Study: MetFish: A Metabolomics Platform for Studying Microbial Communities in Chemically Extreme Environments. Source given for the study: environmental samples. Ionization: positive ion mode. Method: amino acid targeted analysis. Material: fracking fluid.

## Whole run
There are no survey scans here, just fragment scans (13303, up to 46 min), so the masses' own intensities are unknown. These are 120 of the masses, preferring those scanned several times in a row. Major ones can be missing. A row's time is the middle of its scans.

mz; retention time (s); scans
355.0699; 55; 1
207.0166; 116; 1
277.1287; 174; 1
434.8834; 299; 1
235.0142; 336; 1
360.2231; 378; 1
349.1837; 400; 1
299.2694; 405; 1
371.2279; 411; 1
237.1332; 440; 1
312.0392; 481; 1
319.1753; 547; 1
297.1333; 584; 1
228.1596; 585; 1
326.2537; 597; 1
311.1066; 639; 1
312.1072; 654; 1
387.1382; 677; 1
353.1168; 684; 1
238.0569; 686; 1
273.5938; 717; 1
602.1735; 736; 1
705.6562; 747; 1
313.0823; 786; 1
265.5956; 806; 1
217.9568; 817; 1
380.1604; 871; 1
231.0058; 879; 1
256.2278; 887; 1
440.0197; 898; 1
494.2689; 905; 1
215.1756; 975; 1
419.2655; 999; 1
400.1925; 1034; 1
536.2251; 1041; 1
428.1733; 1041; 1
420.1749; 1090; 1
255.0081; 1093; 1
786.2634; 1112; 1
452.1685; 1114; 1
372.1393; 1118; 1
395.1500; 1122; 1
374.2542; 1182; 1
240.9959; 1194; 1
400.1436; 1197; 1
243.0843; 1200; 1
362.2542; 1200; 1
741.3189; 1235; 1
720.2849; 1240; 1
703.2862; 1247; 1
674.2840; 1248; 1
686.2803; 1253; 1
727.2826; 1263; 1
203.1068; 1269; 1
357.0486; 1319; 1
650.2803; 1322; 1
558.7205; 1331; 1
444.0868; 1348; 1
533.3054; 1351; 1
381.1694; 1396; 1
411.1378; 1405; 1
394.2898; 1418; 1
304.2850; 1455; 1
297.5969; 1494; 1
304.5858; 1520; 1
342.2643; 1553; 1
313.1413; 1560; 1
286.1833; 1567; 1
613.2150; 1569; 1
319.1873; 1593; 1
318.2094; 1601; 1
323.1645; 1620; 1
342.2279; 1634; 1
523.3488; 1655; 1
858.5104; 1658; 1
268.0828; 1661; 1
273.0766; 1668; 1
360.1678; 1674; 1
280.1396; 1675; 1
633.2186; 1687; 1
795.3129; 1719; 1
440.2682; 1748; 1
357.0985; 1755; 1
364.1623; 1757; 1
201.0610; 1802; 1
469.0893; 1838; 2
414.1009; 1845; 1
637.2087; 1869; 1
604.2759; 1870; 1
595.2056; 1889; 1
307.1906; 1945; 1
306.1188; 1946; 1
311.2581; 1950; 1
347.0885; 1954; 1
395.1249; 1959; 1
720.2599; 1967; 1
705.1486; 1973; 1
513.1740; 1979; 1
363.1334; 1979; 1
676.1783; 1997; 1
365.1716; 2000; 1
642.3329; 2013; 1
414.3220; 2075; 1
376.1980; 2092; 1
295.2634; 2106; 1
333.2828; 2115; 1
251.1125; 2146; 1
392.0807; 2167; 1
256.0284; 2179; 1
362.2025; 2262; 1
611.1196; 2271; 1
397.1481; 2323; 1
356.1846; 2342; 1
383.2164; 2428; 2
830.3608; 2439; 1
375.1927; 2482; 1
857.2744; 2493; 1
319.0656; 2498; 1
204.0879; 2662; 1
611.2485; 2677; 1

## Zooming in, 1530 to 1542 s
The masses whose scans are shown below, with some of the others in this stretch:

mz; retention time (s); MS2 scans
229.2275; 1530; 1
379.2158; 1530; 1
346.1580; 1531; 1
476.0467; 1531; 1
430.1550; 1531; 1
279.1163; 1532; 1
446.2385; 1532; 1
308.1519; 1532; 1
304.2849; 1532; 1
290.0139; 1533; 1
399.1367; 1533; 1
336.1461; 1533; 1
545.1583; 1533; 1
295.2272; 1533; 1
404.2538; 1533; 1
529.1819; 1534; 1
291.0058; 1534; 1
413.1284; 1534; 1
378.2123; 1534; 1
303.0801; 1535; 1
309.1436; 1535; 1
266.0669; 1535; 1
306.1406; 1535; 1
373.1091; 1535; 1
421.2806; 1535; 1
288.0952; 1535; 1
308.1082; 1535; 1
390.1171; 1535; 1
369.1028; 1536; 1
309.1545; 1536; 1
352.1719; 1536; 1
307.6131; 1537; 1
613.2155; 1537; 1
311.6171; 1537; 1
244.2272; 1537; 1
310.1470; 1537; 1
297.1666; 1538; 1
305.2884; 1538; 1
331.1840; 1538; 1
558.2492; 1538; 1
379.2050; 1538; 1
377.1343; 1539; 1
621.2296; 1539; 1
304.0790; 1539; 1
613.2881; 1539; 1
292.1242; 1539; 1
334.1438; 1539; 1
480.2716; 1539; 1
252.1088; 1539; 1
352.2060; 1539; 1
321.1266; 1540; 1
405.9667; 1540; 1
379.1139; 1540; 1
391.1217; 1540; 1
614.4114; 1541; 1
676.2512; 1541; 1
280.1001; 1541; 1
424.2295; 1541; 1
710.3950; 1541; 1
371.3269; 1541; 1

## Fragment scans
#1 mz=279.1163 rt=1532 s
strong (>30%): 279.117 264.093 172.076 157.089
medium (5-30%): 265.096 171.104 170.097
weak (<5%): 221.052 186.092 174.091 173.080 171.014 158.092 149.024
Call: [M+H]+ of C14H18N2O2S; a weak lead is 5-(dimethylamino)-N,N-dimethylnaphthalene-1-sulfonamide, CN(C)c1cccc2c(S(=O)(=O)N(C)C)cccc12 or something close to it. Estimated probability 0.51. Likely class: Naphthalenes.
Peak formulas, by exact mass: 157.089 C11H11N+•; 172.076 C11H10NO+; 186.092 C12H12NO+ (C2H7NOS lost); 264.093 C13H16N2O2S+•; 279.117 C14H19N2O2S+ (precursor)
Ranked candidates for C14H18N2O2S [M+H]+: 5-(dimethylamino)-N,N-dimethylnaphthalene-1-sulfonamide, CN(C)c1cccc2c(S(=O)(=O)N(C)C)cccc12 (0.18); 5-(dimethylamino)-N-ethylnaphthalene-1-sulfonamide, CCNS(=O)(=O)c1cccc2c(N(C)C)cccc12 (0.18); not listed (0.64)

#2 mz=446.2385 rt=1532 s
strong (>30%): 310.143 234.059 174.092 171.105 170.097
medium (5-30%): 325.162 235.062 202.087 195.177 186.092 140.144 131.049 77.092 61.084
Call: Low-mass fragments fit 140.144 C9H18N+.

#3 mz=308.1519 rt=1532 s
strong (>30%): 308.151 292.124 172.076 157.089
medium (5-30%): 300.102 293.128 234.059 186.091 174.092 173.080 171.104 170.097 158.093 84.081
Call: Tentative composition C16H23N2O2S+. What was isolated is the M+1 isotope of that ion. Estimated probability 0.58.

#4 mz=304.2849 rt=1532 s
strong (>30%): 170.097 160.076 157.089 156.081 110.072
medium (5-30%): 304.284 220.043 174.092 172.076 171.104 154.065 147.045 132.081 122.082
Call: Low-mass fragments fit 122.082 C4H12NO3+.

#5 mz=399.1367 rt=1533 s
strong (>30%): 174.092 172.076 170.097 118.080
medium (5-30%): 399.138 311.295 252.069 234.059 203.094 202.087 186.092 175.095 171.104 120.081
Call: Tentatively CN(C)c1cccc2c(S(=O)(=O)NC(Cc3ccccc3)C(=O)O)cccc12 (C21H22N2O4S, [M+H]+). Estimated probability 0.52.
Peak formulas, by exact mass: 172.076 C11H10NO+; 186.092 C12H12NO+; 202.087 C12H12NO2+; 234.059 C12H12NO2S+; 399.138 C21H23N2O4S+ (precursor)
Ranked candidates for C21H22N2O4S [M+H]+: CN(C)c1cccc2c(S(=O)(=O)NC(Cc3ccccc3)C(=O)O)cccc12 (0.52); not listed (0.48)

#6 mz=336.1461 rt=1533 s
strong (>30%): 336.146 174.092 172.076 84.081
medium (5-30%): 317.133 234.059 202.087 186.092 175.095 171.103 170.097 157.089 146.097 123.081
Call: Reads as calcium adduct ion (CaC14H27NO4Na+). Estimated probability 0.65.

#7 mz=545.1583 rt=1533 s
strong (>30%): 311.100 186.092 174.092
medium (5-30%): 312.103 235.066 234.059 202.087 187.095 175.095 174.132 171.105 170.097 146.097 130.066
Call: Low-mass fragments fit 146.097 C10H12N+, 130.066 C9H8N+.

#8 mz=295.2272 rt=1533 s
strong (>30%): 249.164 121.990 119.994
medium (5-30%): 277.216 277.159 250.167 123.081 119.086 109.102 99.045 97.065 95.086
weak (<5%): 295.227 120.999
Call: Tentative composition C18H31O3+. Much of the strong signal is not assigned to this ion.

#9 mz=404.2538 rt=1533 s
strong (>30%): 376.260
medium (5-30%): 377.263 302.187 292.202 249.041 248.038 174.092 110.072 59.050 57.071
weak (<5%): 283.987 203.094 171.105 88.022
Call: Ranked ion formulas (unconfirmed): C22H34N3O4+, score 0.26. Losses from the precursor: CO to 376.260. Low-mass fragments fit 110.072 C5H8N3+, 59.050 C3H7O+, 57.071 C4H9+.

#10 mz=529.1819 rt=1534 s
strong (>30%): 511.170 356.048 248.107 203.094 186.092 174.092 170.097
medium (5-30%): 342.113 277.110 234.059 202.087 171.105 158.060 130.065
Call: Low-mass fragments fit 130.065 C9H8N+.

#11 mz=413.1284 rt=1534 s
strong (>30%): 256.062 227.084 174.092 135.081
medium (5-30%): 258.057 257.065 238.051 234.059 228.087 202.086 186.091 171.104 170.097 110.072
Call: Likely Bisphenol A bis(3-chloro-2-hydroxypropyl) ether, CC(C)(c1ccc(OCC(O)CCl)cc1)c1ccc(OCC(O)CCl)cc1 or a close isomer (C21H26Cl2O4, [M+H]+).

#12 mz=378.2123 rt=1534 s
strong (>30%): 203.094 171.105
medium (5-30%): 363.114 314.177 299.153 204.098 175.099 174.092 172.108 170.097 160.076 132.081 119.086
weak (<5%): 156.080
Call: Tentative composition C17H32NO8+. A better scan would help confirm this. Estimated probability 0.75.
Peak formulas, by exact mass: 119.086 C9H11+; 160.076 C10H10NO+; 203.094 C12H13NO2+•

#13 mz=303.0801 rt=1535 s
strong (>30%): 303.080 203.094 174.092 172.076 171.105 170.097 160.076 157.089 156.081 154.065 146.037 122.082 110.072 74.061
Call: Ranked ion formulas (unconfirmed): C15H15N2O3S+, score 0.87. If right, neutral C15H14N2O3S, [M+H]+. If C15H15N2O3S+: peaks explained: 172.076 C11H10NO+, 160.076 C10H10NO+, 156.081 C11H10N+, 154.065 C11H8N+, 74.061 C3H8NO+.

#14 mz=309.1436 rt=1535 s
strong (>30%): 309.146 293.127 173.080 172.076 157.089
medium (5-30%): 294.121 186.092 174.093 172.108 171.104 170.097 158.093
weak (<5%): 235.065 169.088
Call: Low-mass fragments fit 158.093 C6H12N3O2+.

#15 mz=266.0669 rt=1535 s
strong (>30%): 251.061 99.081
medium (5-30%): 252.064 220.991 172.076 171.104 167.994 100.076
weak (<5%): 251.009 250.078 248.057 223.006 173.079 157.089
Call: Unassigned.

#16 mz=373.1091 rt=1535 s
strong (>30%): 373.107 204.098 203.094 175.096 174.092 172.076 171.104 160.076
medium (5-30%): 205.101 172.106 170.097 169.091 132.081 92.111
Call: Low-mass fragments fit 132.081 C9H10N+.

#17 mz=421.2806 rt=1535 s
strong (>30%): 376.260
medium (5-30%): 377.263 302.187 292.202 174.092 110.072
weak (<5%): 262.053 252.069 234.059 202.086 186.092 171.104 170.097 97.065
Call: Losses from the precursor: CH3NO to 376.260. Low-mass fragments fit 110.072 C5H8N3+.

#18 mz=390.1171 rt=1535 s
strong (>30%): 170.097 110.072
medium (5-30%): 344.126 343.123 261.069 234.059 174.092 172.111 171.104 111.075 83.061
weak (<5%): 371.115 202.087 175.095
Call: Low-mass fragments fit 110.072 C5H8N3+, 83.061 C4H7N2+.

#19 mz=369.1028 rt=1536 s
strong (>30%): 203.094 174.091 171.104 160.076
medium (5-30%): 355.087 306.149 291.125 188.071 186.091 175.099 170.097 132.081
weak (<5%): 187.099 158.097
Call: Low-mass fragments fit 132.081 C9H10N+.

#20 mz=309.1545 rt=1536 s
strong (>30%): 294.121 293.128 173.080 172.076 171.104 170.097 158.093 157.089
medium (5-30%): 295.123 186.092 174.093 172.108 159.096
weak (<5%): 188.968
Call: Low-mass fragments fit 158.093 C6H12N3O2+.

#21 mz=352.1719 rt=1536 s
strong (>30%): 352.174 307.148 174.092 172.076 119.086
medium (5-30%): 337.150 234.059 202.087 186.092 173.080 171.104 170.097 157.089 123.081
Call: Ranked ion formulas (unconfirmed): C13H26N3O8+, score 0.36. Low-mass fragments fit 123.081 C8H11O+, 119.086 C9H11+.

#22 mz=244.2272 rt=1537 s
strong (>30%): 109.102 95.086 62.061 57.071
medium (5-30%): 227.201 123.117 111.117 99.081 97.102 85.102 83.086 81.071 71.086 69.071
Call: Level 3: NAE 12:0 | C14H29NO2 | [M+H]+.
Peak formulas, by exact mass: 57.071 C4H9+; 62.061 C2H8NO+; 69.071 C5H9+; 71.086 C5H11+; 81.071 C6H9+; 83.086 C6H11+; 85.102 C6H13+; 95.086 C7H11+; 97.102 C7H13+; 99.081 C6H11O+; 109.102 C8H13+; 111.117 C8H15+; 123.117 C9H15+; 227.201 C14H27O2+ (NH3 lost)

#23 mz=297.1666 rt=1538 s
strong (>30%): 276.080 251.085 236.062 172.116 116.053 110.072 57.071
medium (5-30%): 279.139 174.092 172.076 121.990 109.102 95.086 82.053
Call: Low-mass fragments fit 110.072 C5H8N3+, 109.102 C8H13+, 95.086 C7H11+, 57.071 C4H9+.

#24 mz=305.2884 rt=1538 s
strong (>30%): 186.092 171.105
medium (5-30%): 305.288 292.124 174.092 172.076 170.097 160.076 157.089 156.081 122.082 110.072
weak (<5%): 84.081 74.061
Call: Unknown.

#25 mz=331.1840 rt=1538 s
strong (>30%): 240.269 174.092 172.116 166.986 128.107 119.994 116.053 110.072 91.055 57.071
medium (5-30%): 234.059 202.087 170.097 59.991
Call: Ranked ion formulas (unconfirmed): C19H27N2OS+, score 0.16. Low-mass fragments fit 128.107 C7H14NO+, 110.072 C5H8N3+, 91.055 C7H7+, 57.071 C4H9+.

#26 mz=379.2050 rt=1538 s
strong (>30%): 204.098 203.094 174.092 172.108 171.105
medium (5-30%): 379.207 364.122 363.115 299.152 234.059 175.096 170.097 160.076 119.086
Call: Ranked ion formulas (unconfirmed): C20H31N2O3S+, score 0.11. Low-mass fragments fit 119.086 C9H11+.

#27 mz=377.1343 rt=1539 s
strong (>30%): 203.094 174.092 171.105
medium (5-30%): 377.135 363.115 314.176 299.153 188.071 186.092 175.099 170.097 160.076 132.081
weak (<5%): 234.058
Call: Ranked ion formulas (unconfirmed): C18H21N2O7+, score 0.55. If right, neutral C18H20N2O7, [M+H]+. If C18H21N2O7+: fragment formulas: 188.071 C11H10NO2+, 186.092 C12H12NO+, 160.076 C10H10NO+, 132.081 C9H10N+.

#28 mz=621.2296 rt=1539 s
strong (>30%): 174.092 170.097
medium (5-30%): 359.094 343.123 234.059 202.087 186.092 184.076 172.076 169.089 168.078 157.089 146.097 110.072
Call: Low-mass fragments fit 146.097 C10H12N+, 110.072 C5H8N3+.

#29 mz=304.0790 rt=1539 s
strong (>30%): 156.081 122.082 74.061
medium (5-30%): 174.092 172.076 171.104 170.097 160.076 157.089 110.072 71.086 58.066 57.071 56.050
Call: Ranked ion formulas (unconfirmed): C11H18N3O3S2+, score 0.24. Low-mass fragments fit 122.082 C4H12NO3+, 110.072 C5H8N3+, 74.061 C3H8NO+, 71.086 C5H11+, 58.066 C3H8N+, 57.071 C4H9+, 56.050 C3H6N+.

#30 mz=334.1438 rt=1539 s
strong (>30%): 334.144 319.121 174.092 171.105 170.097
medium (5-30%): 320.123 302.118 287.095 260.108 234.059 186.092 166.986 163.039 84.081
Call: Tentative composition C21H20NO3+. Estimated probability 0.82.
Peak formulas, by exact mass: 84.081 C5H10N+; 163.039 C9H7O3+; 186.092 C12H12NO+; 260.108 C18H14NO+ (C3H6O2 lost); 287.095 C19H13NO2+•; 319.121 C20H17NO3+•; 334.144 C21H20NO3+ (precursor)

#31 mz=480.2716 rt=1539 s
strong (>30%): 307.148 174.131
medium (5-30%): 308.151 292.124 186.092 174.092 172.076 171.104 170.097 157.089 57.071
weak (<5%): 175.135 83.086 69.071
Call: Low-mass fragments fit 57.071 C4H9+.

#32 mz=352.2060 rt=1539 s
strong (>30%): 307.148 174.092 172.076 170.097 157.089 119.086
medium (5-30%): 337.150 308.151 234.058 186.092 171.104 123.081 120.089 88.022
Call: Ranked ion formulas (unconfirmed): C18H30N3O2S+, score 0.35. Low-mass fragments fit 123.081 C8H11O+, 119.086 C9H11+.

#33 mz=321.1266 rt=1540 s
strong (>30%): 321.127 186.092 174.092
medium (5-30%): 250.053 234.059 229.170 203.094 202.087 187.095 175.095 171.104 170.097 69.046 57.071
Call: Ranked ion formulas (unconfirmed): C16H21N2O3S+, score 0.12. Low-mass fragments fit 69.046 C3H5N2+, 57.071 C4H9+.

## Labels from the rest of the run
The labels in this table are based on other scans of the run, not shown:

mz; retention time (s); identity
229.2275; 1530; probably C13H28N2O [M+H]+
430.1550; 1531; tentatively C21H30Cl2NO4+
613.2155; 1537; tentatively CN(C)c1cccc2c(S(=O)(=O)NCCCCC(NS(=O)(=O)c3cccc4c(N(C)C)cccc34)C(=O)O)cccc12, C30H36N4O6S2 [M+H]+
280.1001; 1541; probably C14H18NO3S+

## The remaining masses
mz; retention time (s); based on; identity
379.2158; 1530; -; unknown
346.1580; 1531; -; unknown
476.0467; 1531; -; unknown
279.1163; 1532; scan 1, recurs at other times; tentatively 5-(dimethylamino)-N,N-dimethylnaphthalene-1-sulfonamide or an isomer, C14H18N2O2S [M+H]+ (perhaps background, or a peak's tail)
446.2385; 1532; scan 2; unknown
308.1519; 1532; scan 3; perhaps an isotope peak of C16H23N2O2S+
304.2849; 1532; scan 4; unknown
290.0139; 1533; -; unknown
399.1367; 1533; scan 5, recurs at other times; tentatively CN(C)c1cccc2c(S(=O)(=O)NC(Cc3ccccc3)C(=O)O)cccc12, C21H22N2O4S [M+H]+ (perhaps background, or a peak's tail)
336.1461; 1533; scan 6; probably a calcium adduct ion
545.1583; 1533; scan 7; unknown
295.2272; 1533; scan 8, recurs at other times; tentatively C18H31O3+ (the spectrum may be mixed) (perhaps background, or a peak's tail)
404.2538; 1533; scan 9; unknown
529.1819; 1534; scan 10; unknown
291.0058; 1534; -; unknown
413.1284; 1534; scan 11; likely Bisphenol A bis(3-chloro-2-hydroxypropyl) ether or an isomer, C21H26Cl2O4 [M+H]+
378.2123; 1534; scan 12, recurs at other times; tentatively C17H32NO8+ (perhaps background, or a peak's tail)
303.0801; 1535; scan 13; unknown
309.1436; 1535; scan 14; unknown
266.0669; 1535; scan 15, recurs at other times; unknown (perhaps background, or a peak's tail)
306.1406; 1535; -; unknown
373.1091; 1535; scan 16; unknown
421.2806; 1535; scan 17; unknown
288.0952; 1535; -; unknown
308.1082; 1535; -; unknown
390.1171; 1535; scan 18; unknown
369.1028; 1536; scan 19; unknown
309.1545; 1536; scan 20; unknown
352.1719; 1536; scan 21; unknown
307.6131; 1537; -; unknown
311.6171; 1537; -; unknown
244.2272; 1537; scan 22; NAE 12:0, C14H29NO2 [M+H]+
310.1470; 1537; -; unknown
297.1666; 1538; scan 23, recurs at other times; unknown (perhaps background, or a peak's tail)
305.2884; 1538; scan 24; unknown
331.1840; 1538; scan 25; unknown
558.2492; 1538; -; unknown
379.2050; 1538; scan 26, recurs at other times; unknown (perhaps background, or a peak's tail)
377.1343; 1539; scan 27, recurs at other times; unknown (perhaps background, or a peak's tail)
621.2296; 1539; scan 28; unknown
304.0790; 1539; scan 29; unknown
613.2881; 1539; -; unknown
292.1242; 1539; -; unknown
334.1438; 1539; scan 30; tentatively C21H20NO3+
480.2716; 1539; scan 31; unknown
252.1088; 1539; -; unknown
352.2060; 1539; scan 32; unknown
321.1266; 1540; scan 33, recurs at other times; unknown (perhaps background, or a peak's tail)
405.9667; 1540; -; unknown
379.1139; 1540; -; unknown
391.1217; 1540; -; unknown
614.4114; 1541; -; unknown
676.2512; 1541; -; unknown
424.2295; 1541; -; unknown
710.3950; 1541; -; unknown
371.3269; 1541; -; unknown